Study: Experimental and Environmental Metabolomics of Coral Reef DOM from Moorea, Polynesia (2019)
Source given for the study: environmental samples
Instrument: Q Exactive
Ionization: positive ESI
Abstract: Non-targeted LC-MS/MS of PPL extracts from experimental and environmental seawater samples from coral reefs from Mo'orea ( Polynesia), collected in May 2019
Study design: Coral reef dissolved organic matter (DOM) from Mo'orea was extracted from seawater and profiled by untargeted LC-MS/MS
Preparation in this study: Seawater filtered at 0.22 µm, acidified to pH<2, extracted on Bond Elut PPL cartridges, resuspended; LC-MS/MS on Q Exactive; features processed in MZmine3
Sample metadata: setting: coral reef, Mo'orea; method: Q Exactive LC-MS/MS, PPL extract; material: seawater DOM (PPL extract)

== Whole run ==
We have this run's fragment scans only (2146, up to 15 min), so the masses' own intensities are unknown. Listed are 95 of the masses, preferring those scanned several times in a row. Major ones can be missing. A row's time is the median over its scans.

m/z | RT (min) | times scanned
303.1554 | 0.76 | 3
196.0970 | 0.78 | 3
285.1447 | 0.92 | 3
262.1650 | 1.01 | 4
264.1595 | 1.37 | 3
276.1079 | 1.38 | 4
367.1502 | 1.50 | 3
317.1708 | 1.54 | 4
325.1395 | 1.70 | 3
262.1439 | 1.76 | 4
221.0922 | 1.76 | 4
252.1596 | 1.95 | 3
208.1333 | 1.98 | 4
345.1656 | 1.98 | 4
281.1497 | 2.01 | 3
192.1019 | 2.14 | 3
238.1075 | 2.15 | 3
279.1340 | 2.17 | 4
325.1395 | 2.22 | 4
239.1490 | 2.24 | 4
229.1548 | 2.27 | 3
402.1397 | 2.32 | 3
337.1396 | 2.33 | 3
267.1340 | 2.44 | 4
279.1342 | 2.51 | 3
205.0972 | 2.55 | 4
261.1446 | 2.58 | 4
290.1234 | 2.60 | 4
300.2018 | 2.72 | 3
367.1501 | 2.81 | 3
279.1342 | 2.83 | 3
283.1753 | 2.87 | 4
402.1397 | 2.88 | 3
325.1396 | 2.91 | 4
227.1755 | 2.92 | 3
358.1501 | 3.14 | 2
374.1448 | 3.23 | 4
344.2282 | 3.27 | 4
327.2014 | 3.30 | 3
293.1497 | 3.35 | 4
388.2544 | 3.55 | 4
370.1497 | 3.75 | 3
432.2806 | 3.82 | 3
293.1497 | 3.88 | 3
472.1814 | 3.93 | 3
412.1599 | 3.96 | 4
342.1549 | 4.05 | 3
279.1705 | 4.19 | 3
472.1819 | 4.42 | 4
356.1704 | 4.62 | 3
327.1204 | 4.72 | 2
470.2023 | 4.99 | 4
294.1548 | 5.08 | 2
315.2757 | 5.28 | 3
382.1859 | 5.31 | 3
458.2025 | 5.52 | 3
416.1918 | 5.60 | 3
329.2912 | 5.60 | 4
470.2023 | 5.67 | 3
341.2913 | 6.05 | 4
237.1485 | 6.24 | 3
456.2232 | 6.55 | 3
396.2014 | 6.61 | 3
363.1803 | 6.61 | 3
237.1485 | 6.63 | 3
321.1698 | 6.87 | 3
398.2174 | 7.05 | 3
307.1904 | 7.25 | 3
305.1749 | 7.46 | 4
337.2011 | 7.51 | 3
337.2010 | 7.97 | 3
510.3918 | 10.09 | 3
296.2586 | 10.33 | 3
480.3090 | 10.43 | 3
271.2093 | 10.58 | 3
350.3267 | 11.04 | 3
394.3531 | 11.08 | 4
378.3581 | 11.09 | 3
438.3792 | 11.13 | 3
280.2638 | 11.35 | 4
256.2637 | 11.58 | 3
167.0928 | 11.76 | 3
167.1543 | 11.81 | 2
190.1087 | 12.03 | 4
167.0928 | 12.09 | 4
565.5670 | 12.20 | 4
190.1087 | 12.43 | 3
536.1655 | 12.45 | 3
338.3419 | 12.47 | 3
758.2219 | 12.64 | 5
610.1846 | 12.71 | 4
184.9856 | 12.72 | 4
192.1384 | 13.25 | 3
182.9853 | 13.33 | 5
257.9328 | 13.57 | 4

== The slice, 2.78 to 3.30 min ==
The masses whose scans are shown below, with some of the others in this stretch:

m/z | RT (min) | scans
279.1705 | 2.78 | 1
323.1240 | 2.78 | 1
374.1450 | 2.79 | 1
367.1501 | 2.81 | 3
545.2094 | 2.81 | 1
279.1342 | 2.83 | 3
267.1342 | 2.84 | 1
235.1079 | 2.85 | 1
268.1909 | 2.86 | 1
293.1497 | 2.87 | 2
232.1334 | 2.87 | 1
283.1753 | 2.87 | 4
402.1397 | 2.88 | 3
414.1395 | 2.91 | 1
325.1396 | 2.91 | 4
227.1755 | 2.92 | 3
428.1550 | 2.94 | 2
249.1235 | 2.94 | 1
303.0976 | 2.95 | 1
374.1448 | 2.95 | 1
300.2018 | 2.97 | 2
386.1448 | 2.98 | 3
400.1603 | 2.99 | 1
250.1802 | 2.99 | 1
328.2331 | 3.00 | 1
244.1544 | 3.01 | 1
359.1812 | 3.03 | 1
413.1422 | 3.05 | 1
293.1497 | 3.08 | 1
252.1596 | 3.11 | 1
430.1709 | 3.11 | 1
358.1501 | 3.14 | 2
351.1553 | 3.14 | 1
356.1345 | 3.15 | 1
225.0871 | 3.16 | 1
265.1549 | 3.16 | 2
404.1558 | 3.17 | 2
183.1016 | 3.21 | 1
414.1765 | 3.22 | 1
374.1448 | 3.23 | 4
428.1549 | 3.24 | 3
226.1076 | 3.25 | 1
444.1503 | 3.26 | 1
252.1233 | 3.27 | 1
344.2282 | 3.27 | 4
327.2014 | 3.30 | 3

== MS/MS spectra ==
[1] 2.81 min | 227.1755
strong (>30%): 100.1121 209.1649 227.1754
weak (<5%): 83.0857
Composition C12H23N2O2+; not identified further.
Peaks:
83.0857 = C6H11+
100.1121 = C6H14N+
209.1649 = C12H21N2O+
227.1754 = precursor

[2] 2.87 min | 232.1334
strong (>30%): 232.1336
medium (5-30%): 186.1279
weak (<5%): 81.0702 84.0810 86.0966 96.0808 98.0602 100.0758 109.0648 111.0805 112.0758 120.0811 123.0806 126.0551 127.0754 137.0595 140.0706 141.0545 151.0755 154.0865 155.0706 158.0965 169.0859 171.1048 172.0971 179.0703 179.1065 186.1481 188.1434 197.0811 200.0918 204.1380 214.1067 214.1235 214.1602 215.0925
Composition C14H18NO2+; not identified further. May be an in-source fragment.
Peaks:
81.0702 = C6H9+
84.0810 = C5H10N+
86.0966 = C5H12N+
96.0808 = C6H10N+
98.0602 = C5H8NO+
100.0758 = C5H10NO+
109.0648 = C7H9O+
111.0805 = C7H11O+
112.0758 = C6H10NO+
120.0811 = C8H10N+
123.0806 = C8H11O+
126.0551 = C6H8NO2+
127.0754 = C7H11O2+
137.0595 = C8H9O2+
140.0706 = C7H10NO2+
151.0755 = C9H11O2+
154.0865 = C8H12NO2+
158.0965 = C11H12N+
179.1065 = C11H15O2+
186.1279 = C13H16N+
188.1434 = C13H18N+
204.1380 = C13H18NO+
214.1235 = C14H16NO+
232.1336 = precursor

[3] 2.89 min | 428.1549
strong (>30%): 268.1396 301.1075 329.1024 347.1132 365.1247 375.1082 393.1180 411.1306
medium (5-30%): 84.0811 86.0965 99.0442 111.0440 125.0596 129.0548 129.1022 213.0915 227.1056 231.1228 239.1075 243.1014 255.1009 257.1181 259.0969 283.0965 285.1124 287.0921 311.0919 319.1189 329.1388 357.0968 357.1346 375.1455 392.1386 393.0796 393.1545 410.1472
Composition C19H26NO10+; not identified further.
Peaks:
99.0442 = C5H7O2+
111.0440 = C6H7O2+
125.0596 = C7H9O2+
129.0548 = C6H9O3+
213.0915 = C14H13O2+
231.1228 = C11H19O5+
239.1075 = C16H15O2+
243.1014 = C15H15O3+
255.1009 = C16H15O3+
257.1181 = C16H17O3+
259.0969 = C15H15O4+
283.0965 = C17H15O4+
285.1124 = C17H17O4+
287.0921 = C16H15O5+
301.1075 = C17H17O5+
311.0919 = C18H15O5+
329.1024 = C18H17O6+
347.1132 = C18H19O7+
357.0968 = C19H17O7+
375.1082 = C19H19O8+
393.1180 = C19H21O9+

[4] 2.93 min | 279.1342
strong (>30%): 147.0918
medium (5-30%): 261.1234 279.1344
Composition C14H19N2O4+; not identified further.
Peaks:
147.0918 = C9H11N2+
261.1234 = C14H17N2O3+
279.1344 = precursor

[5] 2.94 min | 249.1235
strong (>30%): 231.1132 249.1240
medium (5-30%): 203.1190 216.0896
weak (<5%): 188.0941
Composition C13H17N2O3+; not identified further.
Peaks:
203.1190 = C12H15N2O+
231.1132 = C13H15N2O2+
249.1240 = precursor

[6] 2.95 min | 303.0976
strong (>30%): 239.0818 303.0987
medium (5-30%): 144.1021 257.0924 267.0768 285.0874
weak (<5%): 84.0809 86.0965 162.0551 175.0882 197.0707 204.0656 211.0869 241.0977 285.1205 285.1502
Composition C15H15N2O5+; not identified further.
Peaks:
84.0809 = C5H10N+
162.0551 = C9H8NO2+
197.0707 = C12H9N2O+
204.0656 = C11H10NO3+
211.0869 = C13H11N2O+
239.0818 = C14H11N2O2+
257.0924 = C14H13N2O3+
267.0768 = C15H11N2O3+
285.0874 = C15H13N2O4+
303.0987 = precursor

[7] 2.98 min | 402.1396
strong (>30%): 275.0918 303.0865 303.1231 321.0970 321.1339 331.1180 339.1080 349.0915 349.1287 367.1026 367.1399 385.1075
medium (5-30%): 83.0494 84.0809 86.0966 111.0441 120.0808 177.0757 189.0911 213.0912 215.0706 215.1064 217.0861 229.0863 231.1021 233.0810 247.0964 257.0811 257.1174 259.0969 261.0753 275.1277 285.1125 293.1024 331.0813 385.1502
Composition C17H24NO10+; not identified further.
Peaks:
83.0494 = C5H7O+
111.0441 = C6H7O2+
177.0757 = C7H13O5+
189.0911 = C12H13O2+
213.0912 = C14H13O2+
215.0706 = C13H11O3+
215.1064 = C14H15O2+
217.0861 = C13H13O3+
229.0863 = C14H13O3+
231.1021 = C14H15O3+
233.0810 = C13H13O4+
247.0964 = C14H15O4+
257.0811 = C15H13O4+
257.1174 = C16H17O3+
259.0969 = C15H15O4+
261.0753 = C14H13O5+
275.0918 = C15H15O5+
275.1277 = C16H19O4+
293.1024 = C15H17O6+
303.0865 = C16H15O6+
321.0970 = C16H17O7+
331.0813 = C17H15O7+
339.1080 = C16H19O8+
349.0915 = C17H17O8+
367.1026 = C17H19O9+

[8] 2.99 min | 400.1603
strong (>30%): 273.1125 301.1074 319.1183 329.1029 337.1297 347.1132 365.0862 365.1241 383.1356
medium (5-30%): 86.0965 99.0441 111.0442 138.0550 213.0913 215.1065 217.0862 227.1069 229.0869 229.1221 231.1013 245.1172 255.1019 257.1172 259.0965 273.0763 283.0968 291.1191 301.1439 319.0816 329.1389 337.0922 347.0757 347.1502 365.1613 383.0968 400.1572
Ion C18H26NO9+, likely [M+NH4]+ of C18H22O9; structure open.
Peaks:
99.0441 = C5H7O2+
111.0442 = C6H7O2+
213.0913 = C14H13O2+
215.1065 = C14H15O2+
217.0862 = C13H13O3+
227.1069 = C15H15O2+
229.1221 = C15H17O2+
231.1013 = C14H15O3+
245.1172 = C15H17O3+
255.1019 = C16H15O3+
257.1172 = C16H17O3+
259.0965 = C15H15O4+
273.0763 = C15H13O5+
273.1125 = C16H17O4+
283.0968 = C17H15O4+
301.1074 = C17H17O5+
319.0816 = C16H15O7+
319.1183 = C17H19O6+
329.1029 = C18H17O6+
337.0922 = C16H17O8+
347.1132 = C18H19O7+
365.1241 = C18H21O8+
400.1572 = precursor

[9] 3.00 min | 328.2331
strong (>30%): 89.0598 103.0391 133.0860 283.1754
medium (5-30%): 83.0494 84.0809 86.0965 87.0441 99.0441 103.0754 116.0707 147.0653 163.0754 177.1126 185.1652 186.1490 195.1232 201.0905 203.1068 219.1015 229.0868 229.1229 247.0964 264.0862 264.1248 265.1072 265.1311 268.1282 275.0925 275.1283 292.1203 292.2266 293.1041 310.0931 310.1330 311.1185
Composition C14H34NO7+; not identified further. Class: Organooxygen compounds.
Peaks:
83.0494 = C5H7O+
87.0441 = C4H7O2+
89.0598 = C4H9O2+
99.0441 = C5H7O2+
103.0391 = C4H7O3+
103.0754 = C5H11O2+
133.0860 = C6H13O3+
147.0653 = C6H11O4+
163.0754 = C10H11O2+
177.1126 = C8H17O4+
195.1232 = C8H19O5+
283.1754 = C12H27O7+

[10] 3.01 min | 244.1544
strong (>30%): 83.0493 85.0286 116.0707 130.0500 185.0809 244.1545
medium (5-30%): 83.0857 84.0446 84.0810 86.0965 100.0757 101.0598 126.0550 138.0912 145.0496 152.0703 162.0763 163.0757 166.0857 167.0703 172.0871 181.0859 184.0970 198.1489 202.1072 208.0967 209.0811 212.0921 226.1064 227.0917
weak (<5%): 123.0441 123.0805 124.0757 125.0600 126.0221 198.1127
Composition C12H22NO4+; not identified further. Class: Carboxylic acids and derivatives.
Peaks:
83.0493 = C5H7O+
83.0857 = C6H11+
84.0446 = C4H6NO+
84.0810 = C5H10N+
85.0286 = C4H5O2+
86.0965 = C5H12N+
100.0757 = C5H10NO+
101.0598 = C5H9O2+
116.0707 = C5H10NO2+
123.0441 = C7H7O2+
123.0805 = C8H11O+
124.0757 = C7H10NO+
125.0600 = C7H9O2+
126.0550 = C6H8NO2+
130.0500 = C5H8NO3+
138.0912 = C8H12NO+
145.0496 = C6H9O4+
162.0763 = C6H12NO4+
163.0757 = C10H11O2+
166.0857 = C9H12NO2+
167.0703 = C9H11O3+
181.0859 = C10H13O3+
184.0970 = C9H14NO3+
185.0809 = C9H13O4+
198.1127 = C10H16NO3+
198.1489 = C11H20NO2+
202.1072 = C9H16NO4+
244.1545 = precursor

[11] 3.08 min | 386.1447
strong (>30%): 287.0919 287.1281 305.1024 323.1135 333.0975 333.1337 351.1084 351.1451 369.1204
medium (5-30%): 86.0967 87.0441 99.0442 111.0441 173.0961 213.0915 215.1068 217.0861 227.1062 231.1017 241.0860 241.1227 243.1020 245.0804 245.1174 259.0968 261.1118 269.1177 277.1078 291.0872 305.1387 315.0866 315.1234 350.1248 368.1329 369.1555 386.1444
Composition C17H24NO9+; not identified further.
Peaks:
87.0441 = C4H7O2+
99.0442 = C5H7O2+
111.0441 = C6H7O2+
173.0961 = C12H13O+
213.0915 = C14H13O2+
215.1068 = C14H15O2+
217.0861 = C13H13O3+
227.1062 = C15H15O2+
231.1017 = C14H15O3+
241.0860 = C15H13O3+
241.1227 = C16H17O2+
243.1020 = C15H15O3+
245.0804 = C14H13O4+
245.1174 = C15H17O3+
259.0968 = C15H15O4+
261.1118 = C15H17O4+
277.1078 = C15H17O5+
287.0919 = C16H15O5+
291.0872 = C15H15O6+
305.1024 = C16H17O6+
315.0866 = C17H15O6+
323.1135 = C16H19O7+
333.0975 = C17H17O7+
351.1084 = C17H19O8+
386.1444 = precursor

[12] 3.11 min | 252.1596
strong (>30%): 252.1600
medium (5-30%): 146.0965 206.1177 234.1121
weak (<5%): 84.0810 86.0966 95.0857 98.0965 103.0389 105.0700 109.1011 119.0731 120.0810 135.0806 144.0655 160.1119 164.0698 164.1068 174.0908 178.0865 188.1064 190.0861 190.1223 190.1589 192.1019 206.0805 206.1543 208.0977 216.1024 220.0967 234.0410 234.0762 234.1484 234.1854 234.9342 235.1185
Ion C14H22NO3+, likely [M+H]+ of C14H21NO3; structure open.
Chance of each structure for C14H21NO3 [M+H]+:
2-[(2-hydroxy-2-phenylethyl)amino]-4-methylpentanoic acid, CC(C)CC(NCC(O)c1ccccc1)C(=O)O: 20%
not listed: 80%
Peaks:
84.0810 = C5H10N+
86.0966 = C5H12N+
95.0857 = C7H11+
98.0965 = C6H12N+
103.0389 = C4H7O3+
105.0700 = C8H9+
109.1011 = C8H13+
120.0810 = C8H10N+
135.0806 = C9H11O+
144.0655 = C6H10NO3+
146.0965 = C10H12N+
160.1119 = C11H14N+
164.0698 = C9H10NO2+
164.1068 = C10H14NO+
174.0908 = C11H12NO+
178.0865 = C10H12NO2+
188.1064 = C12H14NO+
190.0861 = C11H12NO2+
190.1223 = C12H16NO+
190.1589 = C13H20N+
192.1019 = C11H14NO2+
206.1177 = C12H16NO2+
206.1543 = C13H20NO+
208.0977 = C11H14NO3+
234.1484 = C14H20NO2+
252.1600 = precursor

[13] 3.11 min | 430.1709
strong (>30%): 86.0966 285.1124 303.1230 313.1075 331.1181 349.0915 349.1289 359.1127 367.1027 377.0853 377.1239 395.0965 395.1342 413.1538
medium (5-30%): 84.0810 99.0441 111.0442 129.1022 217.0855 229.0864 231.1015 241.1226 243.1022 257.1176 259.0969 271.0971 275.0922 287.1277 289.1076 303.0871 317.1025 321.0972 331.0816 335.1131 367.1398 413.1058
Composition C19H28NO10+; not identified further.
Peaks:
99.0441 = C5H7O2+
111.0442 = C6H7O2+
217.0855 = C13H13O3+
229.0864 = C14H13O3+
231.1015 = C14H15O3+
241.1226 = C16H17O2+
257.1176 = C16H17O3+
271.0971 = C16H15O4+
285.1124 = C17H17O4+
287.1277 = C17H19O4+
289.1076 = C16H17O5+
303.0871 = C16H15O6+
303.1230 = C17H19O5+
313.1075 = C18H17O5+
317.1025 = C17H17O6+
321.0972 = C16H17O7+
331.0816 = C17H15O7+
331.1181 = C18H19O6+
335.1131 = C17H19O7+
349.0915 = C17H17O8+
349.1289 = C18H21O7+
359.1127 = C19H19O7+
367.1027 = C17H19O9+
367.1398 = C18H23O8+
377.1239 = C19H21O8+
395.1342 = C19H23O9+

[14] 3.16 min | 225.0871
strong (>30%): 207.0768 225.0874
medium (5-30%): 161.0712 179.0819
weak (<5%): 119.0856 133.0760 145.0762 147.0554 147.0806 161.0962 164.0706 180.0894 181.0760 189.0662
Ion C10H13N2O4+, likely [M+H]+ of C10H12N2O4; structure open.
Peaks:
133.0760 = C8H9N2+
147.0554 = C8H7N2O+
161.0712 = C9H9N2O+
179.0819 = C9H11N2O2+
180.0894 = C9H12N2O2+•
189.0662 = C10H9N2O2+
207.0768 = C10H11N2O3+
225.0874 = precursor

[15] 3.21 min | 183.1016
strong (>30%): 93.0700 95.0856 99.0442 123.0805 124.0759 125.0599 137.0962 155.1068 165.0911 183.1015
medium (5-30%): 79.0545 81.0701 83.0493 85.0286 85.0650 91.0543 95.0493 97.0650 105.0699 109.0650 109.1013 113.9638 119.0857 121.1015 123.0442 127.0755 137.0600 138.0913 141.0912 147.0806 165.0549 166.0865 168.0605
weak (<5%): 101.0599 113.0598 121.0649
Composition C10H15O3+; not identified further.
Peaks:
79.0545 = C6H7+
81.0701 = C6H9+
83.0493 = C5H7O+
85.0286 = C4H5O2+
85.0650 = C5H9O+
91.0543 = C7H7+
93.0700 = C7H9+
95.0493 = C6H7O+
95.0856 = C7H11+
97.0650 = C6H9O+
99.0442 = C5H7O2+
101.0599 = C5H9O2+
105.0699 = C8H9+
109.0650 = C7H9O+
109.1013 = C8H13+
113.0598 = C6H9O2+
119.0857 = C9H11+
121.0649 = C8H9O+
121.1015 = C9H13+
123.0442 = C7H7O2+
123.0805 = C8H11O+
125.0599 = C7H9O2+
127.0755 = C7H11O2+
137.0600 = C8H9O2+
137.0962 = C9H13O+
141.0912 = C8H13O2+
147.0806 = C10H11O+
155.1068 = C9H15O2+
165.0911 = C10H13O2+
183.1015 = precursor

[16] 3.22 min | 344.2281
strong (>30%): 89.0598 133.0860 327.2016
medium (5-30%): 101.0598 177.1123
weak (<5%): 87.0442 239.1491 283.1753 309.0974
Best structure, with high confidence: heptaethylene glycol, OCCOCCOCCOCCOCCOCCOCCO (C14H30O8, [M+NH4]+). Class: Organooxygen compounds.
Chance of each structure for C14H30O8 [M+NH4]+:
heptaethylene glycol, OCCOCCOCCOCCOCCOCCOCCO: 95%
not listed: 5%
Peaks:
89.0598 = C4H9O2+ from *CCOCCO
101.0598 = C5H9O2+
133.0860 = C6H13O3+ from *CCOCCOCCO
177.1123 = C8H17O4+ from *CCOCCOCCOCCO
327.2016 = C14H31O8+

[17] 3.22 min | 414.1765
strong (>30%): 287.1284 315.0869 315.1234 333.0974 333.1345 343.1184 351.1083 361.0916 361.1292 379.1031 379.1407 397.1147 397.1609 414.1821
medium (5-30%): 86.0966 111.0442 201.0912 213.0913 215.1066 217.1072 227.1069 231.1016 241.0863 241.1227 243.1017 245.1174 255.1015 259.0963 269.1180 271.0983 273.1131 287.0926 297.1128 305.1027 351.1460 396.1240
Composition C19H28NO9+; not identified further.
Peaks:
111.0442 = C6H7O2+
201.0912 = C13H13O2+
213.0913 = C14H13O2+
215.1066 = C14H15O2+
217.1072 = C10H17O5+
227.1069 = C15H15O2+
231.1016 = C14H15O3+
241.1227 = C16H17O2+
245.1174 = C15H17O3+
255.1015 = C16H15O3+
269.1180 = C17H17O3+
273.1131 = C16H17O4+
287.0926 = C16H15O5+
287.1284 = C17H19O4+
297.1128 = C18H17O4+
305.1027 = C16H17O6+
315.0869 = C17H15O6+
315.1234 = C18H19O5+
333.0974 = C17H17O7+
333.1345 = C18H21O6+
343.1184 = C19H19O6+
351.1083 = C17H19O8+
361.1292 = C19H21O7+

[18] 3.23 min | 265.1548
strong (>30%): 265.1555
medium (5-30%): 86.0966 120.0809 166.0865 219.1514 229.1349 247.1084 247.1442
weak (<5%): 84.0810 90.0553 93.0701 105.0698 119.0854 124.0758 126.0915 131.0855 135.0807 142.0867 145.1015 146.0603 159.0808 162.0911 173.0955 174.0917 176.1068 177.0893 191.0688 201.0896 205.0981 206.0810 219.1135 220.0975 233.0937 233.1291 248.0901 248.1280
Composition C14H21N2O3+; not identified further.
Peaks:
84.0810 = C5H10N+
86.0966 = C5H12N+
90.0553 = C3H8NO2+
93.0701 = C7H9+
105.0698 = C8H9+
119.0854 = C9H11+
120.0809 = C8H10N+
124.0758 = C7H10NO+
126.0915 = C7H12NO+
131.0855 = C10H11+
135.0807 = C9H11O+
142.0867 = C7H12NO2+
145.1015 = C11H13+
146.0603 = C9H8NO+
159.0808 = C11H11O+
162.0911 = C10H12NO+
166.0865 = C9H12NO2+
173.0955 = C12H13O+
174.0917 = C11H12NO+
176.1068 = C11H14NO+
205.0981 = C11H13N2O2+
206.0810 = C11H12NO3+
219.1135 = C12H15N2O2+
220.0975 = C12H14NO3+
233.1291 = C13H17N2O2+
247.1442 = C14H19N2O2+
248.1280 = C14H18NO3+
265.1555 = precursor

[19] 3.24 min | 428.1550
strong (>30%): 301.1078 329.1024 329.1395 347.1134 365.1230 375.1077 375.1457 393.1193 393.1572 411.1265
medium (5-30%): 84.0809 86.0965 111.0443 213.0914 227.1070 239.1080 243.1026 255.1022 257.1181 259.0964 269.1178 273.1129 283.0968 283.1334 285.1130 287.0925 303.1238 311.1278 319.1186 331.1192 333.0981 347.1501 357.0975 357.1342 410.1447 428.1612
Composition C19H26NO10+; not identified further.
Peaks:
111.0443 = C6H7O2+
213.0914 = C14H13O2+
227.1070 = C15H15O2+
243.1026 = C15H15O3+
255.1022 = C16H15O3+
257.1181 = C16H17O3+
259.0964 = C15H15O4+
269.1178 = C17H17O3+
273.1129 = C16H17O4+
283.0968 = C17H15O4+
283.1334 = C18H19O3+
285.1130 = C17H17O4+
287.0925 = C16H15O5+
301.1078 = C17H17O5+
303.1238 = C17H19O5+
319.1186 = C17H19O6+
329.1024 = C18H17O6+
333.0981 = C17H17O7+
347.1134 = C18H19O7+
357.0975 = C19H17O7+
365.1230 = C18H21O8+
375.1077 = C19H19O8+
393.1193 = C19H21O9+
410.1447 = C19H24NO9+

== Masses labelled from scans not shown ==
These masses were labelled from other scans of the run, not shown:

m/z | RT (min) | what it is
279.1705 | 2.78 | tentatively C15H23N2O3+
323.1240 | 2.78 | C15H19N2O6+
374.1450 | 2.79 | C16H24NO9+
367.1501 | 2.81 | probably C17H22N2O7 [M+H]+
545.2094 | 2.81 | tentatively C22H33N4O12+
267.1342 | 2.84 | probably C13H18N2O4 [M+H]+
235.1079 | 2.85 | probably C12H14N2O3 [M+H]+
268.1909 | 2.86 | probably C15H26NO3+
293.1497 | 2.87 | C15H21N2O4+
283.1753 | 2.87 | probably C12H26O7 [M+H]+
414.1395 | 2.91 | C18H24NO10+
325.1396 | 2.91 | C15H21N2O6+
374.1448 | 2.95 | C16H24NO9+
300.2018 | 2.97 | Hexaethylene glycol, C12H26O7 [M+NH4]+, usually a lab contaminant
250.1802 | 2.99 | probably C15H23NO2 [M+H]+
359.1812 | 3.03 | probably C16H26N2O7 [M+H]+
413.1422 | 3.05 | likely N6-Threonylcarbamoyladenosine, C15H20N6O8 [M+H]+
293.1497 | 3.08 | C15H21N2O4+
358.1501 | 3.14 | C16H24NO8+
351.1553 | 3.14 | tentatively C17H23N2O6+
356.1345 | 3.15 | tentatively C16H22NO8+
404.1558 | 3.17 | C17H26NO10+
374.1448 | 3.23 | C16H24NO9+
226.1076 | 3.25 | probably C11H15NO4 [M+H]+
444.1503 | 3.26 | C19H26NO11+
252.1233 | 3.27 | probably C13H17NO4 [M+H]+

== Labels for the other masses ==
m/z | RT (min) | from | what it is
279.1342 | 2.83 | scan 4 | C14H19N2O4+
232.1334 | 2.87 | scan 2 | C14H18NO2+
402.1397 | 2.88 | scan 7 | C17H24NO10+
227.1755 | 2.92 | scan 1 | C12H23N2O2+
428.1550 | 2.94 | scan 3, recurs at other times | C19H26NO10+ (perhaps background, or a peak's tail)
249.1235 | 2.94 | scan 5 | C13H17N2O3+
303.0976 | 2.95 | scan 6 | C15H15N2O5+
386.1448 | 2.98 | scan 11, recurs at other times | C17H24NO9+ (perhaps background, or a peak's tail)
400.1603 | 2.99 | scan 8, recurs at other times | probably C18H22O9 [M+NH4]+ (perhaps background, or a peak's tail)
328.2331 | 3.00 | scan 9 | C14H34NO7+
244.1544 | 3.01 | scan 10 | C12H22NO4+
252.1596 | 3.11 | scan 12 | probably C14H21NO3 [M+H]+
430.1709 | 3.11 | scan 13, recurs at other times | C19H28NO10+ (perhaps background, or a peak's tail)
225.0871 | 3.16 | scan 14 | probably C10H12N2O4 [M+H]+
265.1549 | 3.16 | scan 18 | C14H21N2O3+
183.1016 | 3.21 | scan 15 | C10H15O3+
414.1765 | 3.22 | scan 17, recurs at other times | C19H28NO9+ (perhaps background, or a peak's tail)
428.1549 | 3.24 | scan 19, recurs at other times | C19H26NO10+ (perhaps background, or a peak's tail)
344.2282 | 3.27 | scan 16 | heptaethylene glycol, C14H30O8 [M+NH4]+, usually a lab contaminant
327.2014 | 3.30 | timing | probably [M+H]+ of the molecule that gives 344.2282 (heptaethylene glycol), usually a lab contaminant

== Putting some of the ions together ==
- At 3.27 min, 2 masses probably come from one molecule, heptaethylene glycol (C14H30O8), usually a lab contaminant: 344.2282 [M+NH4]+ and 327.2014 [M+H]+.